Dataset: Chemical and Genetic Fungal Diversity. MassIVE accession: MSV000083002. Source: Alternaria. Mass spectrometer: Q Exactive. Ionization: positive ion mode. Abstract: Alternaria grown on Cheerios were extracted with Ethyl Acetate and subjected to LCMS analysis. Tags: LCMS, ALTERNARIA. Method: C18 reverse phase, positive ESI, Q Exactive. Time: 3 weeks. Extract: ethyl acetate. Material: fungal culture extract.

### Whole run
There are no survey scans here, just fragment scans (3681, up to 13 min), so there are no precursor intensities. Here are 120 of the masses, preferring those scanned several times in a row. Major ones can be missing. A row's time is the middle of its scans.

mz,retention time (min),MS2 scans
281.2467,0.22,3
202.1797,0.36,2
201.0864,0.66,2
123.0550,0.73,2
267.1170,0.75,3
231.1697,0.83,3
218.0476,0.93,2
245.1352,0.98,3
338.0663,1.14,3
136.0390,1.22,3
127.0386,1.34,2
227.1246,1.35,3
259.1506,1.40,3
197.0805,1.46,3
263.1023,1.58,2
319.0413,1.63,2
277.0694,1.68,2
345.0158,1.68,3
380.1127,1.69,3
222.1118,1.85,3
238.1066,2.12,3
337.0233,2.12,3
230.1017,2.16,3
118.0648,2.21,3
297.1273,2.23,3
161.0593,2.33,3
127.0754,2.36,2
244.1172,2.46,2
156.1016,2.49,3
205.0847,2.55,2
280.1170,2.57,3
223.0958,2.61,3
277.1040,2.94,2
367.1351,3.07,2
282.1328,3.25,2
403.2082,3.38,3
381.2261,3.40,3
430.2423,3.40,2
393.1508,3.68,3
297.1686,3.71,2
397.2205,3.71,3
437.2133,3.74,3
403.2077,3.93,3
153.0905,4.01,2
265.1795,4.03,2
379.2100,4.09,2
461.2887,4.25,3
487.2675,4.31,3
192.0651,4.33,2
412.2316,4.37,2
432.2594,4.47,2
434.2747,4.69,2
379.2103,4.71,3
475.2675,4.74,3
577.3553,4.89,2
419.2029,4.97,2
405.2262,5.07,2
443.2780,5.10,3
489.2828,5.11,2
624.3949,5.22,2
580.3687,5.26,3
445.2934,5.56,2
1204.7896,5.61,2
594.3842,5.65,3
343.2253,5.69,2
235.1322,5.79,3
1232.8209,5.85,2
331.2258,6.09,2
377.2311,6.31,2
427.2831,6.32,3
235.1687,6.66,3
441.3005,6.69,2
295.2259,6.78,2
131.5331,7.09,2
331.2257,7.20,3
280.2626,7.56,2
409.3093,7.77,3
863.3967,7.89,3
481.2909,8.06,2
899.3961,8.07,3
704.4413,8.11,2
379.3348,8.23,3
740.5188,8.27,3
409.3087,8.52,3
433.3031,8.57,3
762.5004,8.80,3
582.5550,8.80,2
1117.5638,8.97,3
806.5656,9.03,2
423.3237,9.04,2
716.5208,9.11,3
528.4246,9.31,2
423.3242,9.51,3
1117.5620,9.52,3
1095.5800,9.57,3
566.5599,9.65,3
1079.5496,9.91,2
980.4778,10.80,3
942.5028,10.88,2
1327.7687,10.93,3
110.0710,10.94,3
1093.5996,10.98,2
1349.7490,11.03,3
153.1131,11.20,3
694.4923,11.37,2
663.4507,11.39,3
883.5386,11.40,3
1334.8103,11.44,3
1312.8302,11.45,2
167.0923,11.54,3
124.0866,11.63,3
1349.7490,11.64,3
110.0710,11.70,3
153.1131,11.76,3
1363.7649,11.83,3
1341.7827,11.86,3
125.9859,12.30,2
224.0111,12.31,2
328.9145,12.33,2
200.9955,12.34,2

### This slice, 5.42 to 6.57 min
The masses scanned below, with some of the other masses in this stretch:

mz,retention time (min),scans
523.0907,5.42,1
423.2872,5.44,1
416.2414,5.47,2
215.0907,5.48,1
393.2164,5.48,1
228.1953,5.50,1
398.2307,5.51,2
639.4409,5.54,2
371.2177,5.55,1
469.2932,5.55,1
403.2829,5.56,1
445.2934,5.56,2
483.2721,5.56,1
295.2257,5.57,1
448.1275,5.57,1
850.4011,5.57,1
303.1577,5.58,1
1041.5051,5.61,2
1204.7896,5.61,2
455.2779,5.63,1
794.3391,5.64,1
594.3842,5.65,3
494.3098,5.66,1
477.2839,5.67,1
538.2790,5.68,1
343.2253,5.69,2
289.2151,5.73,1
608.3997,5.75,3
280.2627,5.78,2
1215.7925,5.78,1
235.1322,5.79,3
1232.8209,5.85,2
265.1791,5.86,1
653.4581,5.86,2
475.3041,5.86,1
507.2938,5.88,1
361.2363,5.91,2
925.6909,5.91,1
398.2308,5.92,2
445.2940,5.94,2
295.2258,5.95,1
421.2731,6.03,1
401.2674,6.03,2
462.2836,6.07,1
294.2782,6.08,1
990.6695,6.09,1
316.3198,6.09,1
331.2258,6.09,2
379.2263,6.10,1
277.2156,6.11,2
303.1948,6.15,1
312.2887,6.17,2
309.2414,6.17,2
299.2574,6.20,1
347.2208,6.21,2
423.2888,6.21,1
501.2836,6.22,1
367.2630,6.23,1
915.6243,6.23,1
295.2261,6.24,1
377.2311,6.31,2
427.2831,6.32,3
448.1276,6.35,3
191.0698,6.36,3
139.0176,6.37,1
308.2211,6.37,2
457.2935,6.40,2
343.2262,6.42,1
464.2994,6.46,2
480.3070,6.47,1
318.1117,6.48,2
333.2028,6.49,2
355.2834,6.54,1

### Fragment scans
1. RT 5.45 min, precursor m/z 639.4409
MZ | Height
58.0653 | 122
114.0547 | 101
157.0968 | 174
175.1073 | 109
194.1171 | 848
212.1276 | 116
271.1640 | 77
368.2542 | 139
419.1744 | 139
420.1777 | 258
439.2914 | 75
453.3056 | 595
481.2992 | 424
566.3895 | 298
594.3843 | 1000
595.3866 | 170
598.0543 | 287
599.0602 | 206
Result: Ion formula probably C32H59N6O7+. Confidence 0.63.
Peaks:
m/z 594.3843 C30H52N5O7+ loss of C2H7N
m/z 566.3895 C29H52N5O6+ loss of C3H7NO
m/z 481.2992 C24H41N4O6+
m/z 453.3056 C23H41N4O5+
m/z 368.2542 C19H34N3O4+
m/z 271.1640 C13H23N2O4+
m/z 212.1276 C11H18NO3+
m/z 194.1171 C11H16NO2+
m/z 175.1073 C7H15N2O3+
m/z 157.0968 C7H13N2O2+
m/z 114.0547 C5H8NO2+
m/z 58.0653 C3H8N+

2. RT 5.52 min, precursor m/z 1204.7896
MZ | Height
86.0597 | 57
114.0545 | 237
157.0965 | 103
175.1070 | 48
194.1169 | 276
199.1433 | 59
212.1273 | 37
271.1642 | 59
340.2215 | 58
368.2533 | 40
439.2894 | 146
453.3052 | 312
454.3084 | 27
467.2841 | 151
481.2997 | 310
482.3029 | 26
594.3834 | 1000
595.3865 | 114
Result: Ion C60H106N11O14+, likely [2M+NH4]+ of C30H51N5O7; structure open. This ion alone may not settle the call. Confidence 0.74.
Peaks:
m/z 368.2533 C19H34N3O4+
m/z 340.2215 C17H30N3O4+
m/z 271.1642 C13H23N2O4+
m/z 199.1433 C10H19N2O2+
m/z 194.1169 C11H16NO2+
m/z 175.1070 C7H15N2O3+
m/z 157.0965 C7H13N2O2+
m/z 114.0545 C5H8NO2+
m/z 86.0597 C4H8NO+

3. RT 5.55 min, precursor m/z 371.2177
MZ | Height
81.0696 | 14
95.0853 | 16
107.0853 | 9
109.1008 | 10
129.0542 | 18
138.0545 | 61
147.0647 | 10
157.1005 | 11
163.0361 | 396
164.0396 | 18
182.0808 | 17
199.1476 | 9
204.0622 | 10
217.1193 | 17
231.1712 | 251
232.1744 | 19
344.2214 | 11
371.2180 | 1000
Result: Ion C21H32NaO4+, likely [M+Na]+ of C21H32O4; structure open. Confidence 0.87.
Peaks:
m/z 371.2180 C21H32NaO4+ (precursor)
m/z 231.1712 C14H24NaO+
m/z 217.1193 C12H18NaO2+
m/z 163.0361 C7H8NaO3+
m/z 129.0542 C6H9O3+
Structure candidates for C21H32O4 [M+Na]+, most likely first:
ACTG toxin B, CC(C)=CCC=C(C)C1CCC(C)(O)C1CC1=C(O)CCC(O)C1=O, p=0.06
CC(C)=CCCC(C)C1(O)CCC2(C)OC3=C(CC21)C(=O)C(O)CC3, p=0.06
Tricycloalternarene I, CC(C)=CCCC(C)(O)C1CCC2(C)OC3=C(CC12)C(=O)C(O)CC3, p=0.04
none of these, p=0.84

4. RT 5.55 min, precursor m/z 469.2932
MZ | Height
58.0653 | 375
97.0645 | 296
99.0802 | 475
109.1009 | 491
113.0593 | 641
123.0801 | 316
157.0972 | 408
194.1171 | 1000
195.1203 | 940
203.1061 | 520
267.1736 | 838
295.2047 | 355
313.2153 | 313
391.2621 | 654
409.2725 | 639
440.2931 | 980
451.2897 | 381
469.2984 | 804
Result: Neutral losses: C2H4O2 to 409.2725. By mass alone: 157.0972 C7H13N2O2+, 123.0801 C8H11O+, 113.0593 C6H9O2+, 109.1009 C8H13+, 99.0802 C6H11O+, 97.0645 C6H9O+, 58.0653 C3H8N+. Formula: undetermined. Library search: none.

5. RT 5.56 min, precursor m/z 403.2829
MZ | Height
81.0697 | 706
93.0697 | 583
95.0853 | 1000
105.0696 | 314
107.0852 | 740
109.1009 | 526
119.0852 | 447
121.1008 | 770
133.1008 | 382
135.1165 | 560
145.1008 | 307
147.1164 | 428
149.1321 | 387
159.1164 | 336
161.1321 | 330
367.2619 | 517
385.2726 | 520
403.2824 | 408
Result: Tentatively terpestacin, CC1=CCC2(C)C(=O)C(O)=C(C(C)CO)C2CC=C(C)C(O)CCC(C)=CCC1 (C25H38O4, [M+H]+). Confidence 0.51.
Peaks:
m/z 403.2824 C25H39O4+ (precursor)
m/z 385.2726 C25H37O3+ loss of H2O
m/z 367.2619 C25H35O2+ loss of 2 H2O
m/z 161.1321 C12H17+
m/z 159.1164 C12H15+
m/z 149.1321 C11H17+
m/z 147.1164 C11H15+
m/z 145.1008 C11H13+
m/z 135.1165 C10H15+
m/z 133.1008 C10H13+
m/z 121.1008 C9H13+
m/z 119.0852 C9H11+
m/z 109.1009 C8H13+
m/z 107.0852 C8H11+
m/z 105.0696 C8H9+
m/z 95.0853 C7H11+
m/z 93.0697 C7H9+
m/z 81.0697 C6H9+
Structure candidates for C25H38O4 [M+H]+, most likely first:
terpestacin, CC1=CCC2(C)C(=O)C(O)=C(C(C)CO)C2CC=C(C)C(O)CCC(C)=CCC1, p=0.51
none of these, p=0.49

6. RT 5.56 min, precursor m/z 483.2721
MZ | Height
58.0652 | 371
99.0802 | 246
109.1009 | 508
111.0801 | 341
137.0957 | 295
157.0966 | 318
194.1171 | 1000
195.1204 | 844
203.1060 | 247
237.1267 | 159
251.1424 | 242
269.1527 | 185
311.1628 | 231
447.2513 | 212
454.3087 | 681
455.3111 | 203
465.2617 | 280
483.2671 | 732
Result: Neutral losses: H2O to 465.2617, 2 H2O to 447.2513. By mass alone: 157.0966 C7H13N2O2+, 137.0957 C9H13O+, 111.0801 C7H11O+, 109.1009 C8H13+, 99.0802 C6H11O+, 58.0652 C3H8N+. Formula: undetermined. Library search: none.

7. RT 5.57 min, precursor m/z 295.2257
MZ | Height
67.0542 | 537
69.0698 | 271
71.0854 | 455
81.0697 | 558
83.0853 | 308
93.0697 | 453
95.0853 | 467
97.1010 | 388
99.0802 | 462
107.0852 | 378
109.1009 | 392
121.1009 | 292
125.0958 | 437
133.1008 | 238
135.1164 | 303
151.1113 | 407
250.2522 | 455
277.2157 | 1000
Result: Neutral losses: H2O to 277.2157. By mass alone: 151.1113 C10H15O+, 135.1164 C10H15+, 133.1008 C10H13+, 125.0958 C8H13O+, 121.1009 C9H13+, 109.1009 C8H13+, 107.0852 C8H11+, 99.0802 C6H11O+, 97.1010 C7H13+, 95.0853 C7H11+, 93.0697 C7H9+, 83.0853 C6H11+, 81.0697 C6H9+, 71.0854 C5H11+, 69.0698 C5H9+, 67.0542 C5H7+. Formula: undetermined. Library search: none.

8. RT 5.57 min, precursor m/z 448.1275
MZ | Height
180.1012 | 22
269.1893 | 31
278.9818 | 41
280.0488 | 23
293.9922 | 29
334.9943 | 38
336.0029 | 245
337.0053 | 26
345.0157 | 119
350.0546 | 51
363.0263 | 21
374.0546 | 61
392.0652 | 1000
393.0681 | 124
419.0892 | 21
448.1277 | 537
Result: Likely metal adduct ion. Confidence 0.50.

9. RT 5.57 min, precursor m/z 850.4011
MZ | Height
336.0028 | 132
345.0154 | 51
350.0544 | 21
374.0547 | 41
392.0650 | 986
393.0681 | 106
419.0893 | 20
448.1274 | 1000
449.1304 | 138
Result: Ion formula probably C46H60NO14+. This ion alone may not settle the call.

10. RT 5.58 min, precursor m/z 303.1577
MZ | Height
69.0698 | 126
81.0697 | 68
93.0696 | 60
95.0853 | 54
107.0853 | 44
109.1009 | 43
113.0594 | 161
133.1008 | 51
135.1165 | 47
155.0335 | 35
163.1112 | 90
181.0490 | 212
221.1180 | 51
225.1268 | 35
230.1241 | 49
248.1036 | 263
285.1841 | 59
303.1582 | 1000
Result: Ion C18H23O4+, likely [M+H]+ of C18H22O4; structure open. Confidence 0.81.
Peaks:
m/z 303.1582 C18H23O4+ (precursor)
m/z 248.1036 C14H16O4+•
m/z 225.1268 C16H17O+ loss of C2H6O3
m/z 181.0490 C9H9O4+
m/z 163.1112 C11H15O+
m/z 155.0335 C7H7O4+
m/z 135.1165 C10H15+
m/z 133.1008 C10H13+
m/z 113.0594 C6H9O2+
m/z 109.1009 C8H13+
m/z 107.0853 C8H11+
m/z 95.0853 C7H11+
m/z 93.0696 C7H9+
m/z 81.0697 C6H9+
m/z 69.0698 C5H9+
Structure candidates for C18H22O4 [M+H]+, most likely first:
prosolanapyrone III, CC=CC=CCCCCC=Cc1cc(OC)c(C=O)c(=O)o1, p=0.33
Solanapyrone A, COc1cc(C2C(C)C=CC3CCCCC32)oc(=O)c1C=O, p=0.17
none of these, p=0.50

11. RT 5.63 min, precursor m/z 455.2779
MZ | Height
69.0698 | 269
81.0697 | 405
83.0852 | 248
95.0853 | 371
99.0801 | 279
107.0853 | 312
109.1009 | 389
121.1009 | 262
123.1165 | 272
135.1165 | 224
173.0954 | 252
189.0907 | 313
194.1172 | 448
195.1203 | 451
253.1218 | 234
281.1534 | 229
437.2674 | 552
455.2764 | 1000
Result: Neutral losses: H2O to 437.2674. By mass alone: 135.1165 C10H15+, 123.1165 C9H15+, 121.1009 C9H13+, 109.1009 C8H13+, 107.0853 C8H11+, 99.0801 C6H11O+, 95.0853 C7H11+, 83.0852 C6H11+, 81.0697 C6H9+, 69.0698 C5H9+. Formula: undetermined. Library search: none.

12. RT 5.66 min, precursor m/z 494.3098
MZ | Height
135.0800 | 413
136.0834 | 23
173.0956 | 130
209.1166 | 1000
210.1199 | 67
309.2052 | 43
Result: [M+NH4]+ of C27H40O7, probably CCCCOCCOCC(O)COc1ccc(C(C)(C)c2ccc(OCC(O)CO)cc2)cc1. Confidence 0.78.
Peaks:
m/z 309.2052 C18H29O4+
m/z 209.1166 C12H17O3+
m/z 173.0956 C12H13O+
m/z 135.0800 C9H11O+
Structure candidates for C27H40O7 [M+NH4]+, most likely first:
CCCCOCCOCC(O)COc1ccc(C(C)(C)c2ccc(OCC(O)CO)cc2)cc1, p=0.78
none of these, p=0.22

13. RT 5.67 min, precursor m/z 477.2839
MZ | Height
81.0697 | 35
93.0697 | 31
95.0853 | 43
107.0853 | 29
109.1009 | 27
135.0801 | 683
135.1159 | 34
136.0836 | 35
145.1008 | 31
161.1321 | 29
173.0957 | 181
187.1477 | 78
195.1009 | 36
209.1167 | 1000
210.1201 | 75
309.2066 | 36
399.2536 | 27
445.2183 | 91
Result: Appears at about the same time as scan 12, and together they fit one molecule, C27H40O7, as [M+NH4]+ there and [M+H]+ here. [M+H]+ of C27H40O7, probably CCCCOCCOCC(O)COc1ccc(C(C)(C)c2ccc(OCC(O)CO)cc2)cc1. Confidence 0.71. Class: Benzene and substituted derivatives.
Peaks:
m/z 209.1167 C12H17O3+
m/z 187.1477 C14H19+
m/z 173.0957 C12H13O+
m/z 135.0801 C9H11O+
m/z 95.0853 C7H11+
Structure candidates for C27H40O7 [M+H]+, most likely first:
CCCCOCCOCC(O)COc1ccc(C(C)(C)c2ccc(OCC(O)CO)cc2)cc1, p=0.71
none of these, p=0.29

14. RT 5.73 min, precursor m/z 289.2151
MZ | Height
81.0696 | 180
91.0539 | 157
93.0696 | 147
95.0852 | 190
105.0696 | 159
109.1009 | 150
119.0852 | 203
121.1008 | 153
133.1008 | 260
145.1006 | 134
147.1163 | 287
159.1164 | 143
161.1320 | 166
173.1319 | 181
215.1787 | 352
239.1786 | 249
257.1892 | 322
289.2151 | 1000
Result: The ion is C19H29O2+. Confidence 1.00.
Peaks:
m/z 289.2151 C19H29O2+ (precursor)
m/z 257.1892 C18H25O+ loss of CH4O
m/z 239.1786 C18H23+
m/z 215.1787 C16H23+ loss of C3H6O2
m/z 173.1319 C13H17+
m/z 161.1320 C12H17+
m/z 159.1164 C12H15+
m/z 147.1163 C11H15+
m/z 145.1006 C11H13+
m/z 133.1008 C10H13+
m/z 121.1008 C9H13+
m/z 119.0852 C9H11+
m/z 109.1009 C8H13+
m/z 105.0696 C8H9+
m/z 95.0852 C7H11+
m/z 93.0696 C7H9+
m/z 91.0539 C7H7+
m/z 81.0696 C6H9+

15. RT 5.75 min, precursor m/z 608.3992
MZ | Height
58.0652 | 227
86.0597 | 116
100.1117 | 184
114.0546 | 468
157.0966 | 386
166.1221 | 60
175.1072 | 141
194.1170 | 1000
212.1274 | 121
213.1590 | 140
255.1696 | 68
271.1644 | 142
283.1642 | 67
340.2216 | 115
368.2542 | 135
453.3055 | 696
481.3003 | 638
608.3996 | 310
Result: The ion is C31H54N5O7+. Confidence 1.00.
Peaks:
m/z 608.3996 C31H54N5O7+ (precursor)
m/z 481.3003 C24H41N4O6+
m/z 453.3055 C23H41N4O5+
m/z 368.2542 C19H34N3O4+
m/z 340.2216 C17H30N3O4+
m/z 283.1642 C14H23N2O4+
m/z 271.1644 C13H23N2O4+
m/z 255.1696 C13H23N2O3+
m/z 213.1590 C11H21N2O2+
m/z 212.1274 C11H18NO3+
m/z 194.1170 C11H16NO2+
m/z 175.1072 C7H15N2O3+
m/z 166.1221 C10H16NO+
m/z 157.0966 C7H13N2O2+
m/z 114.0546 C5H8NO2+
m/z 100.1117 C6H14N+
m/z 86.0597 C4H8NO+
m/z 58.0652 C3H8N+

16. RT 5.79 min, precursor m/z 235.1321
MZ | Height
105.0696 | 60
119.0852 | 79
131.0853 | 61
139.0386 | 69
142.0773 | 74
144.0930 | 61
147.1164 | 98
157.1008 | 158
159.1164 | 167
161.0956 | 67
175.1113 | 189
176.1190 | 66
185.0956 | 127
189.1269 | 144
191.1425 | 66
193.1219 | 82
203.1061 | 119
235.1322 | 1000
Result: The ion is C14H19O3+. Confidence 1.00.
Peaks:
m/z 235.1322 C14H19O3+ (precursor)
m/z 203.1061 C13H15O2+ loss of CH4O
m/z 193.1219 C12H17O2+ loss of C2H2O
m/z 191.1425 C13H19O+ loss of CO2
m/z 189.1269 C13H17O+ loss of CH2O2
m/z 185.0956 C13H13O+
m/z 176.1190 C12H16O+•
m/z 175.1113 C12H15O+ loss of C2H4O2
m/z 161.0956 C11H13O+ loss of C3H6O2
m/z 159.1164 C12H15+ loss of C2H4O3
m/z 157.1008 C12H13+ loss of C2H6O3
m/z 147.1164 C11H15+ loss of C3H4O3
m/z 144.0930 C11H12+•
m/z 142.0773 C11H10+•
m/z 139.0386 C7H7O3+ loss of C7H12
m/z 131.0853 C10H11+
m/z 119.0852 C9H11+
m/z 105.0696 C8H9+

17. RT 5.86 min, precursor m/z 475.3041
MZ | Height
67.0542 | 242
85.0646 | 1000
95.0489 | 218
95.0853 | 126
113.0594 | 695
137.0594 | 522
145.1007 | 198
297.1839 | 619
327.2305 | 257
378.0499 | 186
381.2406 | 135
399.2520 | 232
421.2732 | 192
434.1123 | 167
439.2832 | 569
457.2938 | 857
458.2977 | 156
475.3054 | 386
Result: The ion is C28H43O6+. Confidence 0.99.
Peaks:
m/z 475.3054 C28H43O6+ (precursor)
m/z 457.2938 C28H41O5+ loss of H2O
m/z 439.2832 C28H39O4+ loss of 2 H2O
m/z 421.2732 C28H37O3+ loss of 3 H2O
m/z 399.2520 C25H35O4+ loss of C3H8O2
m/z 381.2406 C25H33O3+
m/z 327.2305 C22H31O2+
m/z 297.1839 C20H25O2+
m/z 145.1007 C11H13+
m/z 137.0594 C8H9O2+
m/z 113.0594 C6H9O2+
m/z 95.0853 C7H11+
m/z 95.0489 C6H7O+
m/z 85.0646 C5H9O+
m/z 67.0542 C5H7+

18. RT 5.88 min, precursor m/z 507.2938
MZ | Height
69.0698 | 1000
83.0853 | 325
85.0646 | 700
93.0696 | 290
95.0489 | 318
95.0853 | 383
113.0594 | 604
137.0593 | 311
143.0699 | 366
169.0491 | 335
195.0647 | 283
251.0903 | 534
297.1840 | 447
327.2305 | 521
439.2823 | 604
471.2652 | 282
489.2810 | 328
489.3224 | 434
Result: Ion formula probably C28H43O8+. Confidence 0.81.
Peaks:
m/z 327.2305 C22H31O2+
m/z 297.1840 C20H25O2+
m/z 251.0903 C13H15O5+
m/z 195.0647 C10H11O4+
m/z 169.0491 C8H9O4+
m/z 143.0699 C7H11O3+
m/z 137.0593 C8H9O2+
m/z 113.0594 C6H9O2+
m/z 95.0853 C7H11+
m/z 95.0489 C6H7O+
m/z 93.0696 C7H9+
m/z 85.0646 C5H9O+
m/z 83.0853 C6H11+
m/z 69.0698 C5H9+

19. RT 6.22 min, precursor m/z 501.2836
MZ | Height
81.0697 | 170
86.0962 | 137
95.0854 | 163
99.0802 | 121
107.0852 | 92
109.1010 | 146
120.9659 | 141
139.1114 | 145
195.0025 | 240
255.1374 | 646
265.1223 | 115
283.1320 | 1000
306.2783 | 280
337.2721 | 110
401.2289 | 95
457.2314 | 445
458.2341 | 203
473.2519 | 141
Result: Neutral losses: C2H4 to 473.2519. By mass alone: 139.1114 C9H15O+, 109.1010 C8H13+, 107.0852 C8H11+, 99.0802 C6H11O+, 95.0854 C7H11+, 86.0962 C5H12N+, 81.0697 C6H9+. Formula: undetermined. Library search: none.

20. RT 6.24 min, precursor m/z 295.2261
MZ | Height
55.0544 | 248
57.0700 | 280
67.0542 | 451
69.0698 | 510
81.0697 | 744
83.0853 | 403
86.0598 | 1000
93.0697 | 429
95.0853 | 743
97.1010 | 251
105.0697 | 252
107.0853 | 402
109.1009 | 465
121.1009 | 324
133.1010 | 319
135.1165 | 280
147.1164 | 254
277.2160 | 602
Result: The ion is C18H31O3+. Confidence 1.00.
Peaks:
m/z 277.2160 C18H29O2+ loss of H2O
m/z 147.1164 C11H15+
m/z 135.1165 C10H15+
m/z 133.1010 C10H13+
m/z 121.1009 C9H13+
m/z 109.1009 C8H13+
m/z 107.0853 C8H11+
m/z 105.0697 C8H9+
m/z 97.1010 C7H13+
m/z 95.0853 C7H11+
m/z 93.0697 C7H9+
m/z 83.0853 C6H11+
m/z 81.0697 C6H9+
m/z 69.0698 C5H9+
m/z 67.0542 C5H7+
m/z 57.0700 C4H9+
m/z 55.0544 C4H7+

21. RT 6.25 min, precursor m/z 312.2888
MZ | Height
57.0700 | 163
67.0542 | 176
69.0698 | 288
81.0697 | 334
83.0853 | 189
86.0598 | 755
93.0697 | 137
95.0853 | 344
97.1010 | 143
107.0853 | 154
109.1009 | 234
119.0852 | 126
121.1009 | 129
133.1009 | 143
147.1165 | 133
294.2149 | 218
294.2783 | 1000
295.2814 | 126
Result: A weak lead: SPB 19:2;O2, C19H37NO2, [M+H]+. Confidence 0.87.
Peaks:
m/z 294.2783 C19H36NO+ loss of H2O
m/z 147.1165 C11H15+
m/z 133.1009 C10H13+
m/z 121.1009 C9H13+
m/z 119.0852 C9H11+
m/z 109.1009 C8H13+
m/z 107.0853 C8H11+
m/z 97.1010 C7H13+
m/z 95.0853 C7H11+
m/z 93.0697 C7H9+
m/z 86.0598 C4H8NO+
m/z 83.0853 C6H11+
m/z 81.0697 C6H9+
m/z 69.0698 C5H9+
m/z 67.0542 C5H7+
m/z 57.0700 C4H9+

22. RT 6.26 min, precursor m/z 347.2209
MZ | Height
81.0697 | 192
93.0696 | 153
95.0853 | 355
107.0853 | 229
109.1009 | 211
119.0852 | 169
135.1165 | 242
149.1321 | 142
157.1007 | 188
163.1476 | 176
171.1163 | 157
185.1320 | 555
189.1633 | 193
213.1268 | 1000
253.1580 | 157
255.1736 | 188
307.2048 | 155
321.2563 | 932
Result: Ion C21H31O4+, likely [M+H]+ of C21H30O4; structure open. Confidence 0.87.
Peaks:
m/z 255.1736 C18H23O+ loss of C3H8O3
m/z 253.1580 C18H21O+
m/z 213.1268 C15H17O+
m/z 189.1633 C14H21+
m/z 185.1320 C14H17+
m/z 171.1163 C13H15+
m/z 163.1476 C12H19+
m/z 157.1007 C12H13+
m/z 149.1321 C11H17+
m/z 135.1165 C10H15+
m/z 119.0852 C9H11+
m/z 109.1009 C8H13+
m/z 107.0853 C8H11+
m/z 95.0853 C7H11+
m/z 93.0696 C7H9+
m/z 81.0697 C6H9+
Structure candidates for C21H30O4 [M+H]+, most likely first:
Methyl 7,15-dihydroxydehydroabietate, COC(=O)C1(C)CCCC2(C)c3ccc(C(C)(C)O)cc3C(O)CC12, p=0.11
COC(=O)C1(C)CCCC2(C)c3ccc(C(C)(C)OO)cc3CCC12, p=0.03
none of these, p=0.86

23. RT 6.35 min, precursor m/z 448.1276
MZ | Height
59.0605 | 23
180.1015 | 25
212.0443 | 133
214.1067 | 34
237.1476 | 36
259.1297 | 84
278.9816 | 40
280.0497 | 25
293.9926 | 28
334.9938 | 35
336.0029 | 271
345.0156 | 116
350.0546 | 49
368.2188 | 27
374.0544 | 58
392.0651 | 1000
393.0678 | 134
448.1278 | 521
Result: Likely metal adduct ion. Confidence 0.50.

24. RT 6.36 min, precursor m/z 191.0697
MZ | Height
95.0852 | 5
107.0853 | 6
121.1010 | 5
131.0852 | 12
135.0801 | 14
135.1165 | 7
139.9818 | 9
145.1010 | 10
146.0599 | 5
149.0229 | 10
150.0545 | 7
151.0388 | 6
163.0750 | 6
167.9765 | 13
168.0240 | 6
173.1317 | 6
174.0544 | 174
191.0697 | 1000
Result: Probably not a sample metabolite as such: calcium adduct ion, CaC5H15N2O3+. Confidence 0.57.

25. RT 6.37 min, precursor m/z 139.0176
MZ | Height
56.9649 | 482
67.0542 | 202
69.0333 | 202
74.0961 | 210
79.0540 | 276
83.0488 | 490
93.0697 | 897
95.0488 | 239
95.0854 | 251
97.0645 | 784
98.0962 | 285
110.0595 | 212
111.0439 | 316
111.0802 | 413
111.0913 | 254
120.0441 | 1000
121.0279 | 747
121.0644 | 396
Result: Probably not a sample metabolite as such: calcium adduct ion, CaC4H7N2O+. This scan alone may not settle the call. Confidence 0.77.

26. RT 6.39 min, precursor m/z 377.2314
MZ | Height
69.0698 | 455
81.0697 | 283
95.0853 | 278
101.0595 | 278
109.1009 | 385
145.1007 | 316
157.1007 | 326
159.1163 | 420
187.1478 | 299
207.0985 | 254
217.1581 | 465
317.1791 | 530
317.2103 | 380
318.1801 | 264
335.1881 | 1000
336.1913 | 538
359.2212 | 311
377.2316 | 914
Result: Ion C22H33O5+, likely [M+H]+ of C22H32O5; structure open. Confidence 0.84.
Peaks:
m/z 377.2316 C22H33O5+ (precursor)
m/z 359.2212 C22H31O4+ loss of H2O
m/z 336.1913 C19H28O5+•
m/z 317.2103 C20H29O3+ loss of C2H4O2
m/z 217.1581 C15H21O+
m/z 187.1478 C14H19+
m/z 159.1163 C12H15+
m/z 157.1007 C12H13+
m/z 145.1007 C11H13+
m/z 109.1009 C8H13+
m/z 101.0595 C5H9O2+
m/z 95.0853 C7H11+
m/z 81.0697 C6H9+
m/z 69.0698 C5H9+
Structure candidates for C22H32O5 [M+H]+, most likely first:
CC(=O)OC1OC(=O)C2CCC3C4(C)CCCC(C)(C)C4CCC3(C=O)C12, p=0.04
C=C(C1C2OC(=O)CC1C(OC(C)=O)O2)C1CCC2C(C)(C)CCCC12C, p=0.04
norrisolide, C=C(C1C(OC(C)=O)OC2OC(=O)CC21)C1CCC2C(C)(C)CCCC12C, p=0.04
none of these, p=0.88

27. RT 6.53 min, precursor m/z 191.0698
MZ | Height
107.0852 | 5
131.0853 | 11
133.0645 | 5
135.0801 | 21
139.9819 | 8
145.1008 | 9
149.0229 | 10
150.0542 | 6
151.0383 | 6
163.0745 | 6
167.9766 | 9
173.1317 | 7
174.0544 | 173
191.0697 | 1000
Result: Ion formula probably C11H11O3+. This scan alone may not settle the call.

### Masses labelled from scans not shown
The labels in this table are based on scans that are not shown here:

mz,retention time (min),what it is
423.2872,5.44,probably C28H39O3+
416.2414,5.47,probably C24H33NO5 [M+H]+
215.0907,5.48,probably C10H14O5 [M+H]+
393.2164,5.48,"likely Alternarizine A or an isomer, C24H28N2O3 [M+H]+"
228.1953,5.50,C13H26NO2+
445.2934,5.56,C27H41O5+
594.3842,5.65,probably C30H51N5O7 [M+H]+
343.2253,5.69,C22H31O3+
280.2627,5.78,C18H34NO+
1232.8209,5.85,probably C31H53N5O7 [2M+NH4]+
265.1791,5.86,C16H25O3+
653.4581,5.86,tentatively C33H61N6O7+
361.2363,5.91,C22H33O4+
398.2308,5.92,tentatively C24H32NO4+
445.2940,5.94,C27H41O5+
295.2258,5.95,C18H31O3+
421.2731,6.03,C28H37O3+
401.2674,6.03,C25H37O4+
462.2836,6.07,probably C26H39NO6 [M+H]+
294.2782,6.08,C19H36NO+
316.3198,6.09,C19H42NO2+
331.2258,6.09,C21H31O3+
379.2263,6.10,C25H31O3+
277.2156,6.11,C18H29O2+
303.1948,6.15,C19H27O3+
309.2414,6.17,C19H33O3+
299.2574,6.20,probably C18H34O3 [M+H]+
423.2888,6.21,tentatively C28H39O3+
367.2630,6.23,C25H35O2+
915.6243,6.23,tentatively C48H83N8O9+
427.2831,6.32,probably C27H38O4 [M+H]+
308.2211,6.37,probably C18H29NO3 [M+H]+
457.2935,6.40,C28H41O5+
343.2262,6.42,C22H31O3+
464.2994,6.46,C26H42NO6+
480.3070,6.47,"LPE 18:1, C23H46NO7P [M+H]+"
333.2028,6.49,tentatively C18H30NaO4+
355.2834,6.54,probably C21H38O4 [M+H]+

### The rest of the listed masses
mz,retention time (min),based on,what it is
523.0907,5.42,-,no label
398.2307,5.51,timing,probably [M+H-H2O]+ of the molecule that gives 416.2414 (C24H33NO5)
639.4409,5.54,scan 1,tentatively C32H59N6O7+
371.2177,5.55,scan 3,probably C21H32O4 [M+Na]+
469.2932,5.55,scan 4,no label
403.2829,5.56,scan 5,"tentatively terpestacin, C25H38O4 [M+H]+"
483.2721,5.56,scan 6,no label
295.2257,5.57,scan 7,no label
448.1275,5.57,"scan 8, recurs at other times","probably a metal adduct ion (perhaps background, or a peak's tail)"
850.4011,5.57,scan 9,tentatively C46H60NO14+
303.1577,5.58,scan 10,probably C18H22O4 [M+H]+
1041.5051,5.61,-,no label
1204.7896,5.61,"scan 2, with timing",probably [2M+NH4]+ of the molecule that gives 594.3842 (C30H51N5O7)
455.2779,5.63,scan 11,no label
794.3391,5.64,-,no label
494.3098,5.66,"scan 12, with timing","probably [M+NH4]+ of the molecule that gives 477.2839 (C27H40O7), usually a lab contaminant"
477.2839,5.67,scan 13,"likely CCCCOCCOCC(O)COc1ccc(C(C)(C)c2ccc(OCC(O)CO)cc2)cc1, C27H40O7 [M+H]+, usually a lab contaminant"
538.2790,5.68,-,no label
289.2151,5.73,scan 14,C19H29O2+
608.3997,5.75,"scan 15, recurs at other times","C31H54N5O7+ (perhaps background, or a peak's tail)"
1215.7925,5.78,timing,probably [2M+H]+ of the molecule that gives 1232.8209 (C31H53N5O7)
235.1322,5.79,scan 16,C14H19O3+
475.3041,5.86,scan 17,C28H43O6+
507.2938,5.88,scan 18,tentatively C28H43O8+
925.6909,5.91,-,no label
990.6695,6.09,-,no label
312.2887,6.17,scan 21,"tentatively SPB 19:2;O2, C19H37NO2 [M+H]+"
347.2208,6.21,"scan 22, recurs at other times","probably C21H30O4 [M+H]+ (perhaps background, or a peak's tail)"
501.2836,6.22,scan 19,no label
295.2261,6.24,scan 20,C18H31O3+
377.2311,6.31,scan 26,probably C22H32O5 [M+H]+
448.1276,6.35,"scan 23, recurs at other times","probably a metal adduct ion (perhaps background, or a peak's tail)"
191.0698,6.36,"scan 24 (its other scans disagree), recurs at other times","probably a calcium adduct ion (perhaps background, or a peak's tail)"
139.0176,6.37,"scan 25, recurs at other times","probably a calcium adduct ion (perhaps background, or a peak's tail)"
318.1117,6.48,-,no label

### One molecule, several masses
- At 5.47 min, 2 masses probably come from one molecule, C24H33NO5: 416.2414 [M+H]+ and 398.2307 [M+H-H2O]+.
- At 5.65 min, 2 masses probably come from one molecule, C30H51N5O7: 594.3842 [M+H]+ and 1204.7896 [2M+NH4]+.
- At 5.67 min, 2 masses probably come from one molecule, likely CCCCOCCOCC(O)COc1ccc(C(C)(C)c2ccc(OCC(O)CO)cc2)cc1 (C27H40O7), usually a lab contaminant: 477.2839 [M+H]+ and 494.3098 [M+NH4]+.
- At 5.85 min, 2 masses probably come from one molecule, C31H53N5O7: 1232.8209 [2M+NH4]+ and 1215.7925 [2M+H]+.